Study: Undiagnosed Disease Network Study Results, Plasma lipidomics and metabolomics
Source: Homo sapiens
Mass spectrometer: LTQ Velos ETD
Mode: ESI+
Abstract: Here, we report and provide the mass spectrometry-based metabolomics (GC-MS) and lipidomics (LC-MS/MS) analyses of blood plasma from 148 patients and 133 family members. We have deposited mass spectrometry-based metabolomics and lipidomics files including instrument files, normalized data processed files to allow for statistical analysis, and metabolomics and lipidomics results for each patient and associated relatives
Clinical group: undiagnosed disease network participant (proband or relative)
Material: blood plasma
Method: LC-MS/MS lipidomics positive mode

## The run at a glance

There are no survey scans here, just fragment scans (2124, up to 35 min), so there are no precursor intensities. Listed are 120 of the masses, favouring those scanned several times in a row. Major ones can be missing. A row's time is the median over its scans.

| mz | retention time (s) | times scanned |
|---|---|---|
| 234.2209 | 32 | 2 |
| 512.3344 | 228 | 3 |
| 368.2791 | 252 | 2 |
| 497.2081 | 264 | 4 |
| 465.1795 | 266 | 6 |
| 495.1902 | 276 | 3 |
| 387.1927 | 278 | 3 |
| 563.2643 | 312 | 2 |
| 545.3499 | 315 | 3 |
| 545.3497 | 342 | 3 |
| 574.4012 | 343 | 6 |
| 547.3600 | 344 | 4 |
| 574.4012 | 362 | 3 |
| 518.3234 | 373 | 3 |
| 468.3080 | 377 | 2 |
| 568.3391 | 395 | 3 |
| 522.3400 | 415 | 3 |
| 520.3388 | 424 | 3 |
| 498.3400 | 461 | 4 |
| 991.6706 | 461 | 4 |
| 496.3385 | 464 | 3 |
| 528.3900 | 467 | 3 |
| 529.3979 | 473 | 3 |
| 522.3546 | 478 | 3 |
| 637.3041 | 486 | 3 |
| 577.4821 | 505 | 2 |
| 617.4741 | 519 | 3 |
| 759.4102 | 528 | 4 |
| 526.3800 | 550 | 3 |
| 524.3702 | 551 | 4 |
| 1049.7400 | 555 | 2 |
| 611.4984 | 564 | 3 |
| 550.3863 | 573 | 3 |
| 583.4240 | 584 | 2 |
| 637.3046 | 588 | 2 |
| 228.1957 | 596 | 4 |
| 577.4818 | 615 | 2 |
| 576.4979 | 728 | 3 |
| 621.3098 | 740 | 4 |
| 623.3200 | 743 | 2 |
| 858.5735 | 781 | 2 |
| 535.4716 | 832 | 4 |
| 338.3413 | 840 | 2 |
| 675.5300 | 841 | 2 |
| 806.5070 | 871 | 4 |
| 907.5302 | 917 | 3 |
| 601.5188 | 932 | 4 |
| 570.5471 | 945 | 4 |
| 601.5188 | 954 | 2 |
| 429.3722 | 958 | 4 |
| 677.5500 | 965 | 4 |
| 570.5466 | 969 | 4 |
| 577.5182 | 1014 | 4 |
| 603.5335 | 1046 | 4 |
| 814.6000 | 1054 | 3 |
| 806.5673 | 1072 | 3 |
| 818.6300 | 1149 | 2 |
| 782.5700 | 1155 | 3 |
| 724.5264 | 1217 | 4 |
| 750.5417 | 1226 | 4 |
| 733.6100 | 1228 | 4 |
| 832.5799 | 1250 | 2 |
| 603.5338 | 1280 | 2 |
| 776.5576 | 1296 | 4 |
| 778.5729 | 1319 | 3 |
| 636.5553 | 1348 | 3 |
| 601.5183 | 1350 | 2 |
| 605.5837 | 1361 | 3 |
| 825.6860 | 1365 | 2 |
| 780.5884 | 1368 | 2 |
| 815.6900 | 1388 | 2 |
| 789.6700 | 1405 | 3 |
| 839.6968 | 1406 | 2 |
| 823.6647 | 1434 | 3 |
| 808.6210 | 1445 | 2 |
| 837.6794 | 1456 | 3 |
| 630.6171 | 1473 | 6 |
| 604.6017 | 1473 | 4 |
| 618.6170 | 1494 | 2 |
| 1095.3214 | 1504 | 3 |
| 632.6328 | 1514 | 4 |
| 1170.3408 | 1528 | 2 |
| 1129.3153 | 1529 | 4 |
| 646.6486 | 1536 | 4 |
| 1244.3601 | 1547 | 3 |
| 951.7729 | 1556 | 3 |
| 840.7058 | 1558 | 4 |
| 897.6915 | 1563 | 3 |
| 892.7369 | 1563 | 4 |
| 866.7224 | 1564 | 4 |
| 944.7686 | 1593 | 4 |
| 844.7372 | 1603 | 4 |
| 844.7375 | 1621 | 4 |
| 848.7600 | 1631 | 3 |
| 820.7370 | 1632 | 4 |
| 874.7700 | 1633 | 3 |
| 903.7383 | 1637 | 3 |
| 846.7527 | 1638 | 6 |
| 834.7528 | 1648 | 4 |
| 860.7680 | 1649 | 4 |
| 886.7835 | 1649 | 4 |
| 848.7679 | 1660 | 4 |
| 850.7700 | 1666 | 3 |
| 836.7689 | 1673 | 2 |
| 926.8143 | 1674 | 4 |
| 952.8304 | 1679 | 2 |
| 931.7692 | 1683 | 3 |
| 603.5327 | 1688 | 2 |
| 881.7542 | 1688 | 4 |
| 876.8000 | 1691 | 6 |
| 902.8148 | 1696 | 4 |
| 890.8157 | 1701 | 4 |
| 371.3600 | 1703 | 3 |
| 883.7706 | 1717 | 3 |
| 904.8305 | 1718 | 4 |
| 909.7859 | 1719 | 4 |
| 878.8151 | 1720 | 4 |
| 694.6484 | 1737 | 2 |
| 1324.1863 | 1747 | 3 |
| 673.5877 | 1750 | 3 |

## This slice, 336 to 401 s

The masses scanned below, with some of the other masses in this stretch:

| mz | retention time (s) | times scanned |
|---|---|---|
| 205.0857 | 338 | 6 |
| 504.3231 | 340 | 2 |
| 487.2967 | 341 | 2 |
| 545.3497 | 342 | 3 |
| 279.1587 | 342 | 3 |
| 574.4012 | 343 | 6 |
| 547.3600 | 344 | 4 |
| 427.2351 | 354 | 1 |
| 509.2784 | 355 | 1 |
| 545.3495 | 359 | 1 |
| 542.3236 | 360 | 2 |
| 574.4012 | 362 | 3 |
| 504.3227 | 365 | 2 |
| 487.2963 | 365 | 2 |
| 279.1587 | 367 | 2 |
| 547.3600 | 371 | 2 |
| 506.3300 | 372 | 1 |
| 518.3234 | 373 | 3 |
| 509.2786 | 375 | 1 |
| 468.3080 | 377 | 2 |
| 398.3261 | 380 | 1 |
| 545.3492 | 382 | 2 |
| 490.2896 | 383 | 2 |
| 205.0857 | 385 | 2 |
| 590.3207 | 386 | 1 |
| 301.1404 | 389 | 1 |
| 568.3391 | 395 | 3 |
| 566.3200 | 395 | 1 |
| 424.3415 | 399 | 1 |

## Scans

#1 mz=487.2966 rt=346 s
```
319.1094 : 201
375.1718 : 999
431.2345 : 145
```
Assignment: Tentatively CC(C)(C)c1cc2c(c(C(C)(C)C)c1)OP(=O)(O)Oc1c(cc(C(C)(C)C)cc1C(C)(C)C)C2 (C29H43O4P, [M+H]+). Estimated probability 0.54. Likely class: Organic phosphoric acids and derivatives.
Assigned peaks: 431.2345 = C25H36O4P+ loss of C4H8 | 375.1718 = C21H28O4P+ | 319.1094 = C17H20O4P+
Structure candidates for C29H43O4P [M+H]+, most likely first: 54% CC(C)(C)c1cc2c(c(C(C)(C)C)c1)OP(=O)(O)Oc1c(cc(C(C)(C)C)cc1C(C)(C)C)C2 | 4% CC(C)(C)c1ccc2c(C(C)(C)C)c1Cc1c(C(C)(C)C)ccc(c1C(C)(C)C)OP(=O)(O)O2 | 4% COP1(=O)Oc2c(cc(C(C)(C)C)cc2C(C)(C)C)-c2cc(C(C)(C)C)cc(C(C)(C)C)c2O1 | 4% CC(C)(C)c1cc2c(c(C(C)(C)C)c1)Cc1c(cc(C(C)(C)C)cc1C(C)(C)C)OP(=O)(O)O2 | 34% other

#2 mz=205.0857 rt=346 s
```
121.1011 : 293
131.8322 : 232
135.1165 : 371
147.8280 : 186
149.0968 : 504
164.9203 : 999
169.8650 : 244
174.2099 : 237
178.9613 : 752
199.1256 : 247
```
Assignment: Tentative composition C12H13O3+. A better scan would help confirm this.

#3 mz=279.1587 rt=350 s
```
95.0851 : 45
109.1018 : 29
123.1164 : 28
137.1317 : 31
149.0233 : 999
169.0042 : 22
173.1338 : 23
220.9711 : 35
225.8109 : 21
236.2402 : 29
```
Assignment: Tentatively Dibutyl phthalate, CCCCOC(=O)c1ccccc1C(=O)OCCCC or a related isomer (C16H22O4, [M+H]+). Estimated probability 0.51. Likely class: Benzene and substituted derivatives.
Assigned peaks: 149.0233 = C8H5O3+ | 95.0851 = C7H11+

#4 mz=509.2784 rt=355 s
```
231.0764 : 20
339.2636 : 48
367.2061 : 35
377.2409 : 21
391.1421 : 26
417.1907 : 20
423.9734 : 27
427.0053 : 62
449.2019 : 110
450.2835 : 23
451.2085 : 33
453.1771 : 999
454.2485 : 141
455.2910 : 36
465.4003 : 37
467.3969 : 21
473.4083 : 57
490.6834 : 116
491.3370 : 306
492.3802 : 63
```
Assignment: The ion is C29H43NaO4P+. Another ion of the same compound would help confirm this.

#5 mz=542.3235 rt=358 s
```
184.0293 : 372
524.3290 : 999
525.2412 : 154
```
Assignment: Tentative composition C28H49NO7P+. A better scan would help confirm this. Some main peaks are unassigned, so the spectrum may be mixed.

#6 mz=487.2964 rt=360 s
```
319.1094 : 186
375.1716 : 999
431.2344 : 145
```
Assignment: Tentatively CC(C)(C)c1cc2c(c(C(C)(C)C)c1)OP(=O)(O)Oc1c(cc(C(C)(C)C)cc1C(C)(C)C)C2 (C29H43O4P, [M+H]+). Estimated probability 0.54. Likely class: Organic phosphoric acids and derivatives.
Assigned peaks: 431.2344 = C25H36O4P+ loss of C4H8 | 375.1716 = C21H28O4P+ | 319.1094 = C17H20O4P+
Structure candidates for C29H43O4P [M+H]+, most likely first: 54% CC(C)(C)c1cc2c(c(C(C)(C)C)c1)OP(=O)(O)Oc1c(cc(C(C)(C)C)cc1C(C)(C)C)C2 | 4% CC(C)(C)c1ccc2c(C(C)(C)C)c1Cc1c(C(C)(C)C)ccc(c1C(C)(C)C)OP(=O)(O)O2 | 4% COP1(=O)Oc2c(cc(C(C)(C)C)cc2C(C)(C)C)-c2cc(C(C)(C)C)cc(C(C)(C)C)c2O1 | 4% CC(C)(C)c1cc2c(c(C(C)(C)C)c1)Cc1c(cc(C(C)(C)C)cc1C(C)(C)C)OP(=O)(O)O2 | 34% other

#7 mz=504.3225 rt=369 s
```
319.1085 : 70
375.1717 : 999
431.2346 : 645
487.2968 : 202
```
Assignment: Elutes with scan 6, and together they fit one molecule, C29H43O4P, as [M+H]+ there and [M+NH4]+ here. That would make the ion C29H47NO4P+.
Assigned peaks: 487.2968 = C29H44O4P+ loss of NH3 | 431.2346 = C25H36O4P+ loss of C4H11N | 375.1717 = C21H28O4P+ | 319.1085 = C17H20O4P+
Structure candidates for C29H43O4P [M+NH4]+, most likely first: 47% CC(C)(C)c1cc2c(c(C(C)(C)C)c1)OP(=O)(O)Oc1c(cc(C(C)(C)C)cc1C(C)(C)C)C2 | 53% other

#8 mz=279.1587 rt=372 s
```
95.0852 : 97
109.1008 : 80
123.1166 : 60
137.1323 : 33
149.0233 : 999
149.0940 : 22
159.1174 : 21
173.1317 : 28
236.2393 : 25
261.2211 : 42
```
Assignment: Tentatively Dibutyl phthalate, CCCCOC(=O)c1ccccc1C(=O)OCCCC or a related isomer (C16H22O4, [M+H]+). Estimated probability 0.51. Likely class: Benzene and substituted derivatives.
Assigned peaks: 149.0233 = C8H5O3+ | 123.1166 = C9H15+ | 109.1008 = C8H13+ | 95.0852 = C7H11+

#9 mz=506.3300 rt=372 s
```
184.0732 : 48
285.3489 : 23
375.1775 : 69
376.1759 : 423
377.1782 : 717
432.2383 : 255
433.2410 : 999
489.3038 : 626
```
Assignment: Precursor loses NH3 to 489.3038.

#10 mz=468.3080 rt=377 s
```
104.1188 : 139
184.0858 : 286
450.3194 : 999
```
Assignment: The ion is C22H47NO7P+. A better scan would help confirm this. Some main peaks are unassigned, so the spectrum may be mixed.

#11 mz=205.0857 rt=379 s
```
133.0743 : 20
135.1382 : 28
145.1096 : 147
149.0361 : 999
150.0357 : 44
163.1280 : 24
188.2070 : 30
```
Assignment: Tentative composition C12H13O3+. A better scan would help confirm this. Some main peaks are unassigned, so the spectrum may be mixed.

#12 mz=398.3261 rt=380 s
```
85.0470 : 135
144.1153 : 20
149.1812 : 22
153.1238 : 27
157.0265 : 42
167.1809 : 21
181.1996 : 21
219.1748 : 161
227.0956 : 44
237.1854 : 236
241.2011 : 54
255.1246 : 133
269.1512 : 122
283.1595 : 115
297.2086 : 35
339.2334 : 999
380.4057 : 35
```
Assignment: The ion is C23H44NO4+. A better scan would help confirm this. Some main peaks are unassigned, so the spectrum may be mixed.

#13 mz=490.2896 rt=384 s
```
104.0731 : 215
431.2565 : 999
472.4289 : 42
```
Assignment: [M+Na]+ of LPC 14:0, C22H46NO7P. A better scan would help confirm this. Estimated probability 0.92.
Assigned peaks: 431.2565 = C22H40O6P+

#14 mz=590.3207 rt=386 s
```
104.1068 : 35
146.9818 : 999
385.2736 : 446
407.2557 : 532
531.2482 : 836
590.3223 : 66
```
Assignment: Tentatively the lipid LPC 22:6 (C30H50NO7P, [M+Na]+). Estimated probability 0.64.
Assigned peaks: 590.3223 = C30H50NNaO7P+ (precursor) | 531.2482 = C27H41NaO7P+ loss of C3H9N | 385.2736 = C25H37O3+ | 146.9818 = C2H5NaO4P+

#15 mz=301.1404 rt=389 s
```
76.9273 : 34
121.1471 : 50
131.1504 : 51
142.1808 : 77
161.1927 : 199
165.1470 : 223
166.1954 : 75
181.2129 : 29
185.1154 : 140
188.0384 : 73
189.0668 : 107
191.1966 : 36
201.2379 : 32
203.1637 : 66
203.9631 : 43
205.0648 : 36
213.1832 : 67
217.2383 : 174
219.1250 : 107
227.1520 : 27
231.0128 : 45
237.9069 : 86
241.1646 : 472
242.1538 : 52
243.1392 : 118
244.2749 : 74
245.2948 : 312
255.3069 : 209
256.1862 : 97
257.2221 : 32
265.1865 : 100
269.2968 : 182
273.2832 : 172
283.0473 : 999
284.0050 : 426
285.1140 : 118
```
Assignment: Tentative composition C16H22NaO4+. Some main peaks are unassigned, so the spectrum may be mixed.

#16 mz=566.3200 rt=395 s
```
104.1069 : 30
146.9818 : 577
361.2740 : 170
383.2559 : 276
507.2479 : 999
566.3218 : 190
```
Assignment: Likely the lipid LPC 20:4 (C28H50NO7P, [M+Na]+). Estimated probability 0.89.
Assigned peaks: 566.3218 = C28H50NNaO7P+ (precursor) | 507.2479 = C25H41NaO7P+ loss of C3H9N | 361.2740 = C23H37O3+ | 146.9818 = C2H5NaO4P+

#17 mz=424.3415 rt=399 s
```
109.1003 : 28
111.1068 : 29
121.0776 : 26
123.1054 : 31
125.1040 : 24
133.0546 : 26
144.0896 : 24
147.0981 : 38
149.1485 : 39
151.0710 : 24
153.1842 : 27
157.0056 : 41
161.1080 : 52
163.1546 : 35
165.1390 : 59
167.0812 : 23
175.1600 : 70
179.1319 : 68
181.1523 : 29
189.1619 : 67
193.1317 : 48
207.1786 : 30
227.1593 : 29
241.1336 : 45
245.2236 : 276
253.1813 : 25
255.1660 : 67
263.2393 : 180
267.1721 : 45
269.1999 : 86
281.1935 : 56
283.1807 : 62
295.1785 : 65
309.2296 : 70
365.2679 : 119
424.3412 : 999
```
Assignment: Tentative composition C25H46NO4+.

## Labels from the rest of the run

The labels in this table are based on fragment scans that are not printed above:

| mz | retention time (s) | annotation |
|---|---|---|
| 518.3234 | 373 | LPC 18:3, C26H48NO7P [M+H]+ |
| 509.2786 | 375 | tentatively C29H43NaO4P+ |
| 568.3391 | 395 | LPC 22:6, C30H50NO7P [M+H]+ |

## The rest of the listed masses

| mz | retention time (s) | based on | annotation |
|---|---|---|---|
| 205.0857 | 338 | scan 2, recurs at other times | tentatively C12H13O3+ (perhaps background, or a peak's tail) |
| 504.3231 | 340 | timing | probably [M+NH4]+ of the molecule that gives 487.2967 (C29H43O4P), usually a lab contaminant |
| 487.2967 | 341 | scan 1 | tentatively CC(C)(C)c1cc2c(c(C(C)(C)C)c1)OP(=O)(O)Oc1c(cc(C(C)(C)C)cc1C(C)(C)C)C2, C29H43O4P [M+H]+, usually a lab contaminant |
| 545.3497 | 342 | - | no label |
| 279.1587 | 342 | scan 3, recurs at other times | tentatively Dibutyl phthalate or an isomer, C16H22O4 [M+H]+, usually a lab contaminant (perhaps background, or a peak's tail) |
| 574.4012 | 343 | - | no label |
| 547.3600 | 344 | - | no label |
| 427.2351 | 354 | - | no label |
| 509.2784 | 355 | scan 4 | probably C29H43NaO4P+ |
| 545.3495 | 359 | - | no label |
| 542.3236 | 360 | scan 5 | tentatively C28H49NO7P+ (the spectrum may be mixed) |
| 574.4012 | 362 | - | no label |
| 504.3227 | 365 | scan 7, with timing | probably [M+NH4]+ of the molecule that gives 487.2963 (C29H43O4P), usually a lab contaminant |
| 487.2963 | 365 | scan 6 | tentatively CC(C)(C)c1cc2c(c(C(C)(C)C)c1)OP(=O)(O)Oc1c(cc(C(C)(C)C)cc1C(C)(C)C)C2, C29H43O4P [M+H]+, usually a lab contaminant |
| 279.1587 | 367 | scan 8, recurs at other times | tentatively Dibutyl phthalate or an isomer, C16H22O4 [M+H]+, usually a lab contaminant (perhaps background, or a peak's tail) |
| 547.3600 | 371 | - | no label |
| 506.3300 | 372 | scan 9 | no label |
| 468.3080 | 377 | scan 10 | probably C22H47NO7P+ (the spectrum may be mixed) |
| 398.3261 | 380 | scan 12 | probably C23H44NO4+ (the spectrum may be mixed) |
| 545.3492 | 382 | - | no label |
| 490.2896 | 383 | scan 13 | likely LPC 14:0, C22H46NO7P [M+Na]+ |
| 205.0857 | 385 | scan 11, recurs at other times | tentatively C12H13O3+ (the spectrum may be mixed) (perhaps background, or a peak's tail) |
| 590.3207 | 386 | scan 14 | tentatively LPC 22:6, C30H50NO7P [M+Na]+ |
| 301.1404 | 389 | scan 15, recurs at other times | tentatively C16H22NaO4+ (the spectrum may be mixed) (perhaps background, or a peak's tail) |
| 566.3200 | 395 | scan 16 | likely LPC 20:4, C28H50NO7P [M+Na]+ |
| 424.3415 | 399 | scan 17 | tentatively C25H46NO4+ |

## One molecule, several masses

- At 341 s, 2 masses probably come from one molecule, tentatively CC(C)(C)c1cc2c(c(C(C)(C)C)c1)OP(=O)(O)Oc1c(cc(C(C)(C)C)cc1C(C)(C)C)C2 (C29H43O4P), usually a lab contaminant: 487.2967 [M+H]+ and 504.3231 [M+NH4]+.
- At 365 s, 2 masses probably come from one molecule, tentatively CC(C)(C)c1cc2c(c(C(C)(C)C)c1)OP(=O)(O)Oc1c(cc(C(C)(C)C)cc1C(C)(C)C)C2 (C29H43O4P), usually a lab contaminant: 487.2963 [M+H]+ and 504.3227 [M+NH4]+.